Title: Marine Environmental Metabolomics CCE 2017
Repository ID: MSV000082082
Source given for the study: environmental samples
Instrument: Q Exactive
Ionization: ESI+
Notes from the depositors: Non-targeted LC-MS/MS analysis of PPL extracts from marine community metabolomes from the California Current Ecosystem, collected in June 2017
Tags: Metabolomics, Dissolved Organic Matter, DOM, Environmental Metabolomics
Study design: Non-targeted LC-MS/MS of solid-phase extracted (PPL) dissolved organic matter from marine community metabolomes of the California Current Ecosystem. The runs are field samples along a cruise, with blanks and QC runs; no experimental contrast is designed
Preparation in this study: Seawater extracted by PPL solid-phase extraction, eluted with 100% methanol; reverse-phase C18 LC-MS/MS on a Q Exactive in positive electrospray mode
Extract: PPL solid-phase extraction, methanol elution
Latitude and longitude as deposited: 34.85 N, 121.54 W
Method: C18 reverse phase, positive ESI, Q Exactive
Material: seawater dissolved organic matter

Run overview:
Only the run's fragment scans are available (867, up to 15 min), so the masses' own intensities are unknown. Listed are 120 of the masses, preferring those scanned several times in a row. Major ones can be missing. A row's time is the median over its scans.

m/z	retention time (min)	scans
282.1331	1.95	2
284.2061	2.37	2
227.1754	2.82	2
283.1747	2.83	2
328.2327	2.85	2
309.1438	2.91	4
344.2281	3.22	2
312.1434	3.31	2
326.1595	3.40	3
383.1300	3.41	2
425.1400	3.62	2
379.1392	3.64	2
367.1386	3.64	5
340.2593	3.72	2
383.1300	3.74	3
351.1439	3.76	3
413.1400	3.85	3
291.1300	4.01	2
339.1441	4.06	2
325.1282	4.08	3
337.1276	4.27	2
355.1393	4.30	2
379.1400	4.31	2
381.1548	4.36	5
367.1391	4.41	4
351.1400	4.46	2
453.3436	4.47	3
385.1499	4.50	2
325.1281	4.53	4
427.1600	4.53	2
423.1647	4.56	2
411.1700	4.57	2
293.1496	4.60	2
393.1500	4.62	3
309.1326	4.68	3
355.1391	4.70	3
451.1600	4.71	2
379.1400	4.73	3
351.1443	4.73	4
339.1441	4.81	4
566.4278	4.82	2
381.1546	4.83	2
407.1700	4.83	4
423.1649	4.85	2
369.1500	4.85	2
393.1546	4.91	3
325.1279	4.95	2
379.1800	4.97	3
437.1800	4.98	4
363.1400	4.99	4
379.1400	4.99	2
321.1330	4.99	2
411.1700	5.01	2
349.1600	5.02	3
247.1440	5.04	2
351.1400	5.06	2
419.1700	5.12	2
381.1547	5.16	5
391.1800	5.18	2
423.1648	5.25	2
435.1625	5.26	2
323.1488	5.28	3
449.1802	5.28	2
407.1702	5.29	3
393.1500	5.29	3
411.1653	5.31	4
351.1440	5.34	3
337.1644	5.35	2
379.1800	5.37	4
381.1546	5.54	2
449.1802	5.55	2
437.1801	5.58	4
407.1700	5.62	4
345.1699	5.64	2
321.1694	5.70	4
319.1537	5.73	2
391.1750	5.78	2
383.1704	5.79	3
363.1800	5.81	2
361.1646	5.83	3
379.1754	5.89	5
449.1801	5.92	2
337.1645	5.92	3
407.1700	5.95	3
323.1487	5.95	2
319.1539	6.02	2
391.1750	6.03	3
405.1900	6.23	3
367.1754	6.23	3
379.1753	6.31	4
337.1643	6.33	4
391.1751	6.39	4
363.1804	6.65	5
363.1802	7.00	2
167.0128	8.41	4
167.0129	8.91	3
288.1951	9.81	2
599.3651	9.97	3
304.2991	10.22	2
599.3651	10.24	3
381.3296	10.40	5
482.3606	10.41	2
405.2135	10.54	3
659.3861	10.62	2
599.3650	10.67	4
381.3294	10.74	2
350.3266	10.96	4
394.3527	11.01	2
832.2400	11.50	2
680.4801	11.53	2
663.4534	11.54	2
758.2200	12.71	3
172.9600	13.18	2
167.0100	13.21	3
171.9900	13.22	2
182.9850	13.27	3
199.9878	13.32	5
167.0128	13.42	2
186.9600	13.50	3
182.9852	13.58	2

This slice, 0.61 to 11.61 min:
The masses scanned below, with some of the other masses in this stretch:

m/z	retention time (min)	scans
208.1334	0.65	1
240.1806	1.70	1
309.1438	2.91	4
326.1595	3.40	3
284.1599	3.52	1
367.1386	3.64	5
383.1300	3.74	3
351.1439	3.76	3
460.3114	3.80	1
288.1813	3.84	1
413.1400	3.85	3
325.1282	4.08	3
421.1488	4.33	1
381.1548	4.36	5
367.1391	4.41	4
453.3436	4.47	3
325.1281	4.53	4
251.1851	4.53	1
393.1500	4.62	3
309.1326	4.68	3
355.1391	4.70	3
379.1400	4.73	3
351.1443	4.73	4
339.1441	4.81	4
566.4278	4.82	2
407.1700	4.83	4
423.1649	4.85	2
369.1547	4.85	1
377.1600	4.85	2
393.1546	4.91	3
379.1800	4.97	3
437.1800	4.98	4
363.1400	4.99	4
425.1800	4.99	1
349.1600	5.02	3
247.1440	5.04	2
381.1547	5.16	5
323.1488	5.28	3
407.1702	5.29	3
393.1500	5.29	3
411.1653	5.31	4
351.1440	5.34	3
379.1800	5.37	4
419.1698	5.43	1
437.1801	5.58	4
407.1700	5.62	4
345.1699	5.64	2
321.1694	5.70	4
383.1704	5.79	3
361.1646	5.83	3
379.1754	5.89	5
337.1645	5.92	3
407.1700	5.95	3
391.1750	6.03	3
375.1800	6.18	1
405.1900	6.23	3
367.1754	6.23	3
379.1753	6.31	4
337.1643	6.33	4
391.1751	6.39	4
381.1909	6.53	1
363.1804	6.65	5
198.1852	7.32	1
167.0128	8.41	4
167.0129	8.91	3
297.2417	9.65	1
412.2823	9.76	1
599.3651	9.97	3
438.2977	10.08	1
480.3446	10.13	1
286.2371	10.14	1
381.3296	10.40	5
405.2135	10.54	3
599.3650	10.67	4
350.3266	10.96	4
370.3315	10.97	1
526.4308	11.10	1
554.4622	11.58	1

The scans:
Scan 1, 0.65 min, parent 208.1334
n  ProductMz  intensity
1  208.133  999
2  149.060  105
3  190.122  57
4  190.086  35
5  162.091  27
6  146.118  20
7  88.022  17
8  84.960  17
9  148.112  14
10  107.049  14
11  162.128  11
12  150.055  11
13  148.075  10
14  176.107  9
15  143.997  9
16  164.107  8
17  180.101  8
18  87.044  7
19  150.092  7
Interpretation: Ion formula C12H18NO2+; adduct and structure open.
Assigned peaks: m/z 208.133 precursor; m/z 190.122 C12H16NO+ (H2O lost); m/z 180.101 C10H14NO2+ (C2H4 lost); m/z 176.107 C11H14NO+ (CH4O lost); m/z 164.107 C10H14NO+ (C2H4O lost); m/z 162.128 C11H16N+ (CH2O2 lost); m/z 162.091 C10H12NO+ (C2H6O lost); m/z 150.092 C9H12NO+ (C3H6O lost); m/z 150.055 C8H8NO2+ (C4H10 lost); m/z 149.060 C9H9O2+ (C3H9N lost); m/z 148.112 C10H14N+ (C2H4O2 lost); m/z 148.075 C9H10NO+ (C3H8O lost); m/z 107.049 C7H7O+; m/z 87.044 C4H7O2+

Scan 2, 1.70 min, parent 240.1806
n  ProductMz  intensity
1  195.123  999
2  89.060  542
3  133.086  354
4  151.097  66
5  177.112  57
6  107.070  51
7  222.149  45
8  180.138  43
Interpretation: Ion C10H26NO5+, likely [M+NH4]+ of C10H22O5; structure open. Class: Organooxygen compounds.
Assigned peaks: m/z 195.123 C8H19O5+ (C2H7N lost); m/z 177.112 C8H17O4+; m/z 151.097 C6H15O4+ (C4H11NO lost); m/z 107.070 C4H11O3+; m/z 89.060 C4H9O2+
Possible structures for C10H22O5 [M+NH4]+ (probability): 3,6,9,12-Tetraoxatetradecan-1-ol, CCOCCOCCOCCOCCO: 0.43; not listed: 0.57

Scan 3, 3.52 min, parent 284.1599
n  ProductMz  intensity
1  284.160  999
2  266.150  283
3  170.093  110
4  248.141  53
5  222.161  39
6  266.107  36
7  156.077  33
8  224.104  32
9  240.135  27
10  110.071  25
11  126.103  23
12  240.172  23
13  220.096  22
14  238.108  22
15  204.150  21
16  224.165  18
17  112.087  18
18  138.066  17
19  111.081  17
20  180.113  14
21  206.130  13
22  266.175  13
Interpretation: Tentative composition C13H22N3O4+.
Assigned peaks: m/z 284.160 precursor; m/z 266.150 C13H20N3O3+ (H2O lost); m/z 248.141 C13H18N3O2+ (2 H2O lost); m/z 240.172 C12H22N3O2+ (CO2 lost); m/z 240.135 C11H18N3O3+ (C2H4O lost); m/z 238.108 C12H16NO4+ (CH6N2 lost); m/z 224.104 C10H14N3O3+ (C3H8O lost); m/z 220.096 C12H14NO3+; m/z 204.150 C12H18N3+ (CH4O4 lost); m/z 180.113 C9H14N3O+; m/z 170.093 C7H12N3O2+; m/z 156.077 C6H10N3O2+; m/z 138.066 C6H8N3O+; m/z 126.103 C6H12N3+; m/z 112.087 C5H10N3+; m/z 111.081 C7H11O+; m/z 110.071 C5H8N3+

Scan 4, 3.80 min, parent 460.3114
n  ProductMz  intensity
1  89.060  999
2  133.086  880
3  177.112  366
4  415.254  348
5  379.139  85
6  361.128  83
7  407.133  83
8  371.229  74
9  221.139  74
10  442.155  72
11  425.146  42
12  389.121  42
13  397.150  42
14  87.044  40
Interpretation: Ion C20H46NO10+, likely [M+NH4]+ of C20H42O10; structure open.
Assigned peaks: m/z 415.254 C18H39O10+ (C2H7N lost); m/z 371.229 C16H35O9+ (C4H11NO lost); m/z 221.139 C10H21O5+; m/z 177.112 C8H17O4+; m/z 133.086 C6H13O3+; m/z 89.060 C4H9O2+; m/z 87.044 C4H7O2+

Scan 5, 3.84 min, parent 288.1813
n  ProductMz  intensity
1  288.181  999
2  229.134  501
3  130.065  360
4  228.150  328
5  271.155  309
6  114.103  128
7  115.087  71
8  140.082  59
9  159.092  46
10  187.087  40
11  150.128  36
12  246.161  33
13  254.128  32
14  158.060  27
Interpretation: Ion C15H22N5O+, likely [M+H]+ of C15H21N5O; structure open. Class: Indoles and derivatives.
Assigned peaks: m/z 288.181 precursor; m/z 271.155 C15H19N4O+ (NH3 lost); m/z 246.161 C14H20N3O+ (CH2N2 lost); m/z 229.134 C14H17N2O+ (CH5N3 lost); m/z 228.150 C14H18N3+ (CH4N2O lost); m/z 187.087 C11H11N2O+; m/z 159.092 C10H11N2+; m/z 158.060 C10H8NO+; m/z 150.128 C10H16N+; m/z 140.082 C6H10N3O+; m/z 130.065 C9H8N+; m/z 115.087 C5H11N2O+; m/z 114.103 C5H12N3+
Possible structures for C15H21N5O [M+H]+ (probability): NC(N)=NCCCCNC(=O)Cc1c[nH]c2ccccc12: 0.48; not listed: 0.52

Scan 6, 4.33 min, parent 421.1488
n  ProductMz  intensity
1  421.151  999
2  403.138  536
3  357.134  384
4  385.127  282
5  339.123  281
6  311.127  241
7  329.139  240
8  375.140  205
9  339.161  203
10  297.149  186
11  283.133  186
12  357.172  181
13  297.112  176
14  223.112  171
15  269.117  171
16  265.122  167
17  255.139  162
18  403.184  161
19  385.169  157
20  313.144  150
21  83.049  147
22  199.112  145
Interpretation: Ion formula C21H25O9+; adduct and structure open.
Assigned peaks: m/z 421.151 precursor; m/z 403.138 C21H23O8+ (H2O lost); m/z 385.127 C21H21O7+ (2 H2O lost); m/z 357.134 C20H21O6+ (CH2O2 + H2O lost); m/z 339.123 C20H19O5+; m/z 329.139 C19H21O5+ (C2H4O4 lost); m/z 313.144 C19H21O4+; m/z 311.127 C19H19O4+; m/z 297.149 C19H21O3+; m/z 297.112 C18H17O4+; m/z 283.133 C18H19O3+; m/z 269.117 C17H17O3+; m/z 265.122 C18H17O2+; m/z 255.139 C17H19O2+; m/z 223.112 C16H15O+; m/z 199.112 C14H15O+; m/z 83.049 C5H7O+

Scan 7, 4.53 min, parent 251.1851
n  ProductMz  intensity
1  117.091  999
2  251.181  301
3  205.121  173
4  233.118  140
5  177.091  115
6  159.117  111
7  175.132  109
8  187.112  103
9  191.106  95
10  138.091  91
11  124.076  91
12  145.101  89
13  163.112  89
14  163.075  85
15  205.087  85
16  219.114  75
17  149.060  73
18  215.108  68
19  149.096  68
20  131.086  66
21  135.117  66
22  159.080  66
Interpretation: Ion C12H27O5+, likely [M+H]+ of C12H26O5; structure open. Class: Organooxygen compounds.
Assigned peaks: m/z 175.132 C9H19O3+ (C3H8O2 lost); m/z 163.112 C11H15O+; m/z 149.096 C10H13O+; m/z 135.117 C10H15+; m/z 131.086 C10H11+; m/z 117.091 C6H13O2+

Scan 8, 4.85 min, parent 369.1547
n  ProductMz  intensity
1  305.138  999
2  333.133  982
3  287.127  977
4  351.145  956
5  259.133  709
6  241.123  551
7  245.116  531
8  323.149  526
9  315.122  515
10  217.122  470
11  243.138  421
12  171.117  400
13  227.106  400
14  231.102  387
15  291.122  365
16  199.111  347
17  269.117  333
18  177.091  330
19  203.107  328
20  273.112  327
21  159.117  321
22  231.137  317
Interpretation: Ion C18H25O8+, likely [M+H]+ of C18H24O8; structure open.
Assigned peaks: m/z 351.145 C18H23O7+ (H2O lost); m/z 333.133 C18H21O6+ (2 H2O lost); m/z 323.149 C17H23O6+ (CH2O2 lost); m/z 315.122 C18H19O5+ (3 H2O lost); m/z 305.138 C17H21O5+ (CH2O2 + H2O lost); m/z 291.122 C16H19O5+ (C2H6O3 lost); m/z 287.127 C17H19O4+; m/z 273.112 C16H17O4+; m/z 269.117 C17H17O3+; m/z 259.133 C16H19O3+; m/z 245.116 C15H17O3+; m/z 243.138 C16H19O2+; m/z 241.123 C16H17O2+; m/z 231.137 C15H19O2+; m/z 231.102 C14H15O3+; m/z 227.106 C15H15O2+; m/z 217.122 C14H17O2+; m/z 203.107 C13H15O2+; m/z 199.111 C14H15O+; m/z 177.091 C11H13O2+; m/z 171.117 C13H15+; m/z 159.117 C12H15+

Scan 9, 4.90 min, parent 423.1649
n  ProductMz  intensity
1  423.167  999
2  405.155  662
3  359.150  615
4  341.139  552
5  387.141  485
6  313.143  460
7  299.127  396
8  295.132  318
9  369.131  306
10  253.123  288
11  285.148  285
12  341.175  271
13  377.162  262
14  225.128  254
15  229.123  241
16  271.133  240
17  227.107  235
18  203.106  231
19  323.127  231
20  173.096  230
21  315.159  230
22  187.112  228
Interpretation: Ion C21H27O9+, likely [M+H]+ of C21H26O9; structure open. Class: Prenol lipids.
Assigned peaks: m/z 423.167 precursor; m/z 405.155 C21H25O8+ (H2O lost); m/z 359.150 C20H23O6+ (CH2O2 + H2O lost); m/z 341.139 C20H21O5+; m/z 323.127 C20H19O4+; m/z 315.159 C19H23O4+; m/z 313.143 C19H21O4+; m/z 299.127 C18H19O4+; m/z 295.132 C19H19O3+; m/z 285.148 C18H21O3+; m/z 271.133 C17H19O3+; m/z 253.123 C17H17O2+; m/z 229.123 C15H17O2+; m/z 227.107 C15H15O2+; m/z 225.128 C16H17O+; m/z 203.106 C13H15O2+; m/z 187.112 C13H15O+; m/z 173.096 C12H13O+

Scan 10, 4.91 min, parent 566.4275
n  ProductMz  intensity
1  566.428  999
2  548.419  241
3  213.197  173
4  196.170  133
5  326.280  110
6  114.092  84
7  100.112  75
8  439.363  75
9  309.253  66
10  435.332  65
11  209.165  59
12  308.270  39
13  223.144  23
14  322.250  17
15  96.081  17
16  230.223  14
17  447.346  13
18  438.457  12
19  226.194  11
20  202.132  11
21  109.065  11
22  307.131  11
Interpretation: Ion C30H56N5O5+, likely [M+H]+ of C30H55N5O5; structure open. Class: Lactams.
Assigned peaks: m/z 566.428 precursor; m/z 548.419 C30H54N5O4+ (H2O lost); m/z 439.363 C24H47N4O3+; m/z 435.332 C24H43N4O3+; m/z 326.280 C18H36N3O2+; m/z 322.250 C18H32N3O2+; m/z 309.253 C18H33N2O2+; m/z 308.270 C18H34N3O+; m/z 230.223 C12H28N3O+; m/z 223.144 C12H19N2O2+; m/z 213.197 C12H25N2O+; m/z 209.165 C12H21N2O+; m/z 196.170 C12H22NO+; m/z 114.092 C6H12NO+; m/z 109.065 C7H9O+; m/z 100.112 C6H14N+; m/z 96.081 C6H10N+

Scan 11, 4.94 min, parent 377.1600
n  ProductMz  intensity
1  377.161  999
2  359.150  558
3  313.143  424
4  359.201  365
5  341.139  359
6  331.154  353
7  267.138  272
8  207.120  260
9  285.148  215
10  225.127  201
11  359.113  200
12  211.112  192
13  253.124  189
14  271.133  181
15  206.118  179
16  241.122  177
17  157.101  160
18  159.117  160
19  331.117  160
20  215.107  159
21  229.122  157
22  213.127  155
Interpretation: Ion formula C20H25O7+; adduct and structure open.
Assigned peaks: m/z 377.161 precursor; m/z 359.150 C20H23O6+ (H2O lost); m/z 341.139 C20H21O5+ (2 H2O lost); m/z 331.154 C19H23O5+ (CH2O2 lost); m/z 331.117 C18H19O6+ (C2H6O lost); m/z 313.143 C19H21O4+ (CH2O2 + H2O lost); m/z 285.148 C18H21O3+ (C2H4O4 lost); m/z 271.133 C17H19O3+; m/z 267.138 C18H19O2+; m/z 241.122 C16H17O2+; m/z 229.122 C15H17O2+; m/z 225.127 C16H17O+; m/z 215.107 C14H15O2+; m/z 213.127 C15H17O+; m/z 211.112 C15H15O+; m/z 159.117 C12H15+; m/z 157.101 C12H13+

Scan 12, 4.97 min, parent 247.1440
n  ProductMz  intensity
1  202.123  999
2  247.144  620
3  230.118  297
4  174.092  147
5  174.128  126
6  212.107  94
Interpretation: Ion formula C14H19N2O2+; adduct and structure open.
Assigned peaks: m/z 247.144 precursor; m/z 230.118 C14H16NO2+ (NH3 lost); m/z 212.107 C14H14NO+ (H2O + NH3 lost); m/z 202.123 C13H16NO+ (CH3NO lost); m/z 174.128 C12H16N+ (C2H3NO2 lost); m/z 174.092 C11H12NO+ (C3H7NO lost)

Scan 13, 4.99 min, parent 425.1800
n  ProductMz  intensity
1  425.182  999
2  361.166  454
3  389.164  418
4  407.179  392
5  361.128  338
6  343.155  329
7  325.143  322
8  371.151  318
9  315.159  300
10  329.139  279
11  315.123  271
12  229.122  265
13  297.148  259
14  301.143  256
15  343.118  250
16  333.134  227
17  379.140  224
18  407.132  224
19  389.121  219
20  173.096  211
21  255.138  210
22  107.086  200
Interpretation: Ion formula C21H29O9+; adduct and structure open. This ion alone may not settle the call.
Assigned peaks: m/z 425.182 precursor; m/z 379.140 C19H23O8+ (C2H6O lost); m/z 361.166 C20H25O6+ (CH2O2 + H2O lost); m/z 361.128 C19H21O7+; m/z 343.155 C20H23O5+; m/z 343.118 C19H19O6+; m/z 333.134 C18H21O6+ (C3H8O3 lost); m/z 329.139 C19H21O5+; m/z 325.143 C20H21O4+; m/z 315.159 C19H23O4+; m/z 315.123 C18H19O5+; m/z 301.143 C18H21O4+; m/z 297.148 C19H21O3+; m/z 255.138 C17H19O2+; m/z 229.122 C15H17O2+; m/z 173.096 C12H13O+; m/z 107.086 C8H11+

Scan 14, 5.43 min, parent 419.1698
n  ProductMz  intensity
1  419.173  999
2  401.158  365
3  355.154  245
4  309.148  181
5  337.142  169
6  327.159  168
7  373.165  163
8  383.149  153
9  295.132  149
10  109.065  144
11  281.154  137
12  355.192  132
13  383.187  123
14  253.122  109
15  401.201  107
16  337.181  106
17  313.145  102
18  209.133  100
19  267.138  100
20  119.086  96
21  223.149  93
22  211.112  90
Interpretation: Tentative composition C22H27O8+.
Assigned peaks: m/z 419.173 precursor; m/z 401.158 C22H25O7+ (H2O lost); m/z 383.149 C22H23O6+ (2 H2O lost); m/z 373.165 C21H25O6+ (CH2O2 lost); m/z 355.154 C21H23O5+ (CH2O2 + H2O lost); m/z 327.159 C20H23O4+ (C2H4O4 lost); m/z 313.145 C19H21O4+; m/z 309.148 C20H21O3+; m/z 295.132 C19H19O3+; m/z 281.154 C19H21O2+; m/z 267.138 C18H19O2+; m/z 253.122 C17H17O2+; m/z 223.149 C17H19+; m/z 211.112 C15H15O+; m/z 209.133 C16H17+; m/z 119.086 C9H11+; m/z 109.065 C7H9O+

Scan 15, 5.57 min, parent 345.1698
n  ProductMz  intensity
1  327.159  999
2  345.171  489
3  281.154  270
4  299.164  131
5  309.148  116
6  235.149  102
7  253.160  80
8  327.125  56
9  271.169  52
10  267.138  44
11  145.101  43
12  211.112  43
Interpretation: Ion formula C20H25O5+; adduct and structure open.
Assigned peaks: m/z 345.171 precursor; m/z 327.159 C20H23O4+ (H2O lost); m/z 309.148 C20H21O3+ (2 H2O lost); m/z 299.164 C19H23O3+ (CH2O2 lost); m/z 281.154 C19H21O2+ (CH2O2 + H2O lost); m/z 271.169 C18H23O2+ (C2H2O3 lost); m/z 267.138 C18H19O2+ (C2H6O3 lost); m/z 253.160 C18H21O+ (C2H4O4 lost); m/z 211.112 C15H15O+; m/z 145.101 C11H13+

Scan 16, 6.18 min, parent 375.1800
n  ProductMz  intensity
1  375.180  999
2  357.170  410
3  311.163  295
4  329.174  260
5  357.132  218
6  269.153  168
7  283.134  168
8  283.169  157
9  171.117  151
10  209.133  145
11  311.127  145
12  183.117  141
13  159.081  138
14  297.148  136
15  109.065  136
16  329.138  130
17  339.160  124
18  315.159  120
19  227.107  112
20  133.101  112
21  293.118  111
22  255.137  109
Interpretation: Ion formula C21H27O6+; adduct and structure open.
Assigned peaks: m/z 375.180 precursor; m/z 357.170 C21H25O5+ (H2O lost); m/z 339.160 C21H23O4+ (2 H2O lost); m/z 329.174 C20H25O4+ (CH2O2 lost); m/z 329.138 C19H21O5+ (C2H6O lost); m/z 315.159 C19H23O4+ (C2H4O2 lost); m/z 311.163 C20H23O3+ (CH2O2 + H2O lost); m/z 311.127 C19H19O4+; m/z 297.148 C19H21O3+ (C2H6O3 lost); m/z 293.118 C19H17O3+; m/z 283.169 C19H23O2+ (C2H4O4 lost); m/z 283.134 C18H19O3+ (C3H8O3 lost); m/z 269.153 C18H21O2+; m/z 255.137 C17H19O2+; m/z 227.107 C15H15O2+; m/z 209.133 C16H17+; m/z 183.117 C14H15+; m/z 171.117 C13H15+; m/z 159.081 C11H11O+; m/z 133.101 C10H13+; m/z 109.065 C7H9O+

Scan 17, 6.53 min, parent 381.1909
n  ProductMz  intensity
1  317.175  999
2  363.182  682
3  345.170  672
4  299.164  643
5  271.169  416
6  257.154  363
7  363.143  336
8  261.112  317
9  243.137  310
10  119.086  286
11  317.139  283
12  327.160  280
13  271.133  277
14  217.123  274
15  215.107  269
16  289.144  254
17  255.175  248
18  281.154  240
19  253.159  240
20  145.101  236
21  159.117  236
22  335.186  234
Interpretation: Ion C20H29O7+, likely [M+H]+ of C20H28O7; structure open.
Assigned peaks: m/z 363.182 C20H27O6+ (H2O lost); m/z 345.170 C20H25O5+ (2 H2O lost); m/z 335.186 C19H27O5+ (CH2O2 lost); m/z 327.160 C20H23O4+ (3 H2O lost); m/z 317.175 C19H25O4+ (CH2O2 + H2O lost); m/z 317.139 C18H21O5+; m/z 299.164 C19H23O3+; m/z 289.144 C17H21O4+ (C3H8O3 lost); m/z 281.154 C19H21O2+; m/z 271.169 C18H23O2+; m/z 271.133 C17H19O3+; m/z 261.112 C15H17O4+; m/z 257.154 C17H21O2+; m/z 255.175 C18H23O+; m/z 253.159 C18H21O+; m/z 243.137 C16H19O2+; m/z 217.123 C14H17O2+; m/z 215.107 C14H15O2+; m/z 159.117 C12H15+; m/z 145.101 C11H13+; m/z 119.086 C9H11+

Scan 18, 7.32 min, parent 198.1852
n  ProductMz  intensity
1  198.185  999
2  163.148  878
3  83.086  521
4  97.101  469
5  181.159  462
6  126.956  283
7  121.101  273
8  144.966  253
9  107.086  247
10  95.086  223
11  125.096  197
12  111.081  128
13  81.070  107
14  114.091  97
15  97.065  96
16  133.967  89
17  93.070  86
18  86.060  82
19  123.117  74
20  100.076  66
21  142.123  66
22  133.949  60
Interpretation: Ion formula C12H24NO+; adduct and structure open.
Assigned peaks: m/z 198.185 precursor; m/z 181.159 C12H21O+ (NH3 lost); m/z 163.148 C12H19+ (H2O + NH3 lost); m/z 142.123 C8H16NO+ (C4H8 lost); m/z 125.096 C8H13O+ (C4H11N lost); m/z 123.117 C9H15+ (C3H9NO lost); m/z 121.101 C9H13+; m/z 114.091 C6H12NO+ (C6H12 lost); m/z 111.081 C7H11O+ (C5H13N lost); m/z 107.086 C8H11+; m/z 100.076 C5H10NO+ (C7H14 lost); m/z 97.101 C7H13+; m/z 97.065 C6H9O+; m/z 95.086 C7H11+; m/z 93.070 C7H9+; m/z 86.060 C4H8NO+; m/z 83.086 C6H11+; m/z 81.070 C6H9+

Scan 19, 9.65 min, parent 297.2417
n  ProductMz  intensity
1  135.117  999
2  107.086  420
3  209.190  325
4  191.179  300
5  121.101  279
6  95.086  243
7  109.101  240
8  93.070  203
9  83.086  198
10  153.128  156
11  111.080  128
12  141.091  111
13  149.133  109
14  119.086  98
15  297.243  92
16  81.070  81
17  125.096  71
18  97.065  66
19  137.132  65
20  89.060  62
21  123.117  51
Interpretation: Ion formula C18H33O3+; adduct and structure open.
Assigned peaks: m/z 297.243 precursor; m/z 209.190 C14H25O+ (C4H8O2 lost); m/z 191.179 C14H23+; m/z 153.128 C10H17O+; m/z 149.133 C11H17+; m/z 141.091 C8H13O2+; m/z 137.132 C10H17+; m/z 135.117 C10H15+; m/z 125.096 C8H13O+; m/z 123.117 C9H15+; m/z 121.101 C9H13+; m/z 119.086 C9H11+; m/z 111.080 C7H11O+; m/z 109.101 C8H13+; m/z 107.086 C8H11+; m/z 97.065 C6H9O+; m/z 95.086 C7H11+; m/z 93.070 C7H9+; m/z 83.086 C6H11+; m/z 81.070 C6H9+

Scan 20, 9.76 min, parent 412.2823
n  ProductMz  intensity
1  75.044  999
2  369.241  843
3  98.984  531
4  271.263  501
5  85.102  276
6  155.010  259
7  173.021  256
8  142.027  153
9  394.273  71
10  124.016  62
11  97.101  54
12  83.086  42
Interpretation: Ion formula C19H43NO6P+; adduct and structure open.
Assigned peaks: m/z 394.273 C19H41NO5P+ (H2O lost); m/z 369.241 C17H38O6P+ (C2H5N lost); m/z 271.263 C17H35O2+; m/z 173.021 C3H10O6P+; m/z 155.010 C3H8O5P+; m/z 142.027 C2H9NO4P+; m/z 124.016 C2H7NO3P+; m/z 98.984 H4O4P+; m/z 97.101 C7H13+; m/z 85.102 C6H13+; m/z 83.086 C6H11+; m/z 75.044 C3H7O2+

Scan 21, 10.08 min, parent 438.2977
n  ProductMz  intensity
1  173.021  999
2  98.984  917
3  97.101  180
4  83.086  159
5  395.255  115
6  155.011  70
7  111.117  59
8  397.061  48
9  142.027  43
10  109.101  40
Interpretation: Ion formula C21H45NO6P+; adduct and structure open. Class: Glycerophospholipids.
Assigned peaks: m/z 395.255 C19H40O6P+ (C2H5N lost); m/z 173.021 C3H10O6P+; m/z 155.011 C3H8O5P+; m/z 111.117 C8H15+; m/z 109.101 C8H13+; m/z 98.984 H4O4P+; m/z 97.101 C7H13+; m/z 83.086 C6H11+

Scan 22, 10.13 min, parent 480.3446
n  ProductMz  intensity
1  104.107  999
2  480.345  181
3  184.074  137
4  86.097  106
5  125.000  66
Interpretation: Ion formula C24H51NO6P+; adduct and structure open. Class: Glycerophospholipids.
Assigned peaks: m/z 480.345 precursor; m/z 184.074 C5H15NO4P+; m/z 125.000 C2H6O4P+; m/z 104.107 C5H14NO+; m/z 86.097 C5H12N+

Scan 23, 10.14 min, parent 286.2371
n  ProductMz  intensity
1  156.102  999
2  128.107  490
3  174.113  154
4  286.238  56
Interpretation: Ion C16H32NO3+, likely [M+H]+ of C16H31NO3; structure open.
Assigned peaks: m/z 286.238 precursor; m/z 174.113 C8H16NO3+; m/z 156.102 C8H14NO2+; m/z 128.107 C7H14NO+

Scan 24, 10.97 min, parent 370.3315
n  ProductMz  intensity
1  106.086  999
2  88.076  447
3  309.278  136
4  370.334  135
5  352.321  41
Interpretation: Lipid FA 18:1 amide of diethanolamine (C22H43NO3, [M+H]+); chains and positions are not fixed.
Assigned peaks: m/z 370.334 precursor; m/z 352.321 C22H42NO2+ (H2O lost); m/z 309.278 C20H37O2+ (C2H7NO lost); m/z 106.086 C4H12NO2+; m/z 88.076 C4H10NO+

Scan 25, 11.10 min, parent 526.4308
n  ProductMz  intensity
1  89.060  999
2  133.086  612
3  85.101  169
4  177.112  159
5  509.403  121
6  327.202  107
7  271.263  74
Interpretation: Ion C27H60NO8+, likely [M+NH4]+ of C27H56O8; structure open. Class: Organooxygen compounds.
Assigned peaks: m/z 509.403 C27H57O8+ (NH3 lost); m/z 327.202 C14H31O8+; m/z 271.263 C17H35O2+; m/z 85.101 C6H13+
Possible structures for C27H56O8 [M+NH4]+ (probability): CCCCCCCCCCCCCOCCOCCOCCOCCOCCOCCOCCO: 0.19; CCCCCCCCCCCC(C)OCCOCCOCCOCCOCCOCCOCCO (in silico): 0.10; not listed: 0.71

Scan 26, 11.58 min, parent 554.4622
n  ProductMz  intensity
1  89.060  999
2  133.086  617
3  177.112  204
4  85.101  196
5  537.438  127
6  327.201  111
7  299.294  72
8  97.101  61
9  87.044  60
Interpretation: Ion C29H64NO8+, likely [M+NH4]+ of C29H60O8; structure open. Class: Organooxygen compounds.
Assigned peaks: m/z 537.438 C29H61O8+ (NH3 lost); m/z 327.201 C14H31O8+; m/z 299.294 C19H39O2+; m/z 97.101 C7H13+; m/z 87.044 C4H7O2+; m/z 85.101 C6H13+
Possible structures for C29H60O8 [M+NH4]+ (probability): CCCCCCCCCCCCCCCOCCOCCOCCOCCOCCOCCOCCO: 0.48; not listed: 0.52

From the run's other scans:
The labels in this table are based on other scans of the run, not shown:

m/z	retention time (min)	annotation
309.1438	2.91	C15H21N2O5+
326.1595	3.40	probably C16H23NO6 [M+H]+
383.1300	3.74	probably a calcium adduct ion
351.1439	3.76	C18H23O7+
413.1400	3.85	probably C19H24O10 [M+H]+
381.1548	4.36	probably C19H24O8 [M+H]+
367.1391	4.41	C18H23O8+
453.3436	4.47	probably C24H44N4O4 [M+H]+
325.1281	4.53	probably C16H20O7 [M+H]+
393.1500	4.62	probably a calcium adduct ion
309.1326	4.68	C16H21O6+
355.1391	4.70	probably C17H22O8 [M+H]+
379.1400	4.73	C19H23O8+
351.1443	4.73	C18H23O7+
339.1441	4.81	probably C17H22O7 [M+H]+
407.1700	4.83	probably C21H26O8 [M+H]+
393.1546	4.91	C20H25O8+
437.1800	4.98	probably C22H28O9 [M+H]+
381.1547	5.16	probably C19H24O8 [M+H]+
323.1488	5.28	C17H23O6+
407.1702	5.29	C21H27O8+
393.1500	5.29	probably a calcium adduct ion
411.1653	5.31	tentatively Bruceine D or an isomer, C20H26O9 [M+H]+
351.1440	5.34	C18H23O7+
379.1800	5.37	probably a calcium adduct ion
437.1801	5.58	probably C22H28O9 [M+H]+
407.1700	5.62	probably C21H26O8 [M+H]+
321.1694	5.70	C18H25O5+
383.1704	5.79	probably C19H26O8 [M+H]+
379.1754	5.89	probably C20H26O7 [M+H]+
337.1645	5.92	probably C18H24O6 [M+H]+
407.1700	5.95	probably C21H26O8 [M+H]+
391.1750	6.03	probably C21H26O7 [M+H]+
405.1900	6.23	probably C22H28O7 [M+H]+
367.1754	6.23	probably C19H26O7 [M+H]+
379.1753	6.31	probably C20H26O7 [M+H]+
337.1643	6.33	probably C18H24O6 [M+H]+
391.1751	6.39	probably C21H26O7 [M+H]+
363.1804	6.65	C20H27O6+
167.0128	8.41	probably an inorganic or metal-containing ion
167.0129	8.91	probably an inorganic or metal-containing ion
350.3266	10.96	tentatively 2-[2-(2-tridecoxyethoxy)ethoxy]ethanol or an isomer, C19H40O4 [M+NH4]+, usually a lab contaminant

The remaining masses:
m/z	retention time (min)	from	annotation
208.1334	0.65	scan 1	C12H18NO2+
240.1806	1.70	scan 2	probably C10H22O5 [M+NH4]+
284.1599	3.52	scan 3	tentatively C13H22N3O4+
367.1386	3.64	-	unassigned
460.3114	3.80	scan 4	probably C20H42O10 [M+NH4]+, in a PEG-type series, so probably a contaminant
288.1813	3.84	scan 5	probably C15H21N5O [M+H]+
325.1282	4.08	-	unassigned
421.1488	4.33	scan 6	C21H25O9+
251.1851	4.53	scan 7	probably C12H26O5 [M+H]+
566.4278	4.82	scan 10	probably C30H55N5O5 [M+H]+
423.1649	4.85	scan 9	probably C21H26O9 [M+H]+
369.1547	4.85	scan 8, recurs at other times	probably C18H24O8 [M+H]+ (perhaps background, or a peak's tail)
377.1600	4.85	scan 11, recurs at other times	C20H25O7+ (perhaps background, or a peak's tail)
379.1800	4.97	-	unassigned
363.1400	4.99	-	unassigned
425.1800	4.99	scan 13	probably C21H29O9+
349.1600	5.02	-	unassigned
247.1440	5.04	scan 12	C14H19N2O2+
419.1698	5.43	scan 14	tentatively C22H27O8+
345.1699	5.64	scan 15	C20H25O5+
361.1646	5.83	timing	probably [M+H-H2O]+ of the molecule that gives 379.1754 (C20H26O7)
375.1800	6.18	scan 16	C21H27O6+
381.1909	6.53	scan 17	probably C20H28O7 [M+H]+
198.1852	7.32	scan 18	C12H24NO+
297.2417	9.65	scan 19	C18H33O3+
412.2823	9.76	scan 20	C19H43NO6P+
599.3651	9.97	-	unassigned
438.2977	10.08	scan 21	C21H45NO6P+
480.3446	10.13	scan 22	C24H51NO6P+
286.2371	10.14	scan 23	probably C16H31NO3 [M+H]+
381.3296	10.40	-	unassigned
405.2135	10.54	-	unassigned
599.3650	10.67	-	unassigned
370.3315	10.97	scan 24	FA 18:1 amide of diethanolamine, C22H43NO3 [M+H]+, usually a lab contaminant
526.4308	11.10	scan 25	probably C27H56O8 [M+NH4]+, in a PEG-type series, so probably a contaminant
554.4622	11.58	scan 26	probably C29H60O8 [M+NH4]+

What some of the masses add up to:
- At 5.89 min, 2 masses probably come from one molecule, C20H26O7: 379.1754 [M+H]+ and 361.1646 [M+H-H2O]+.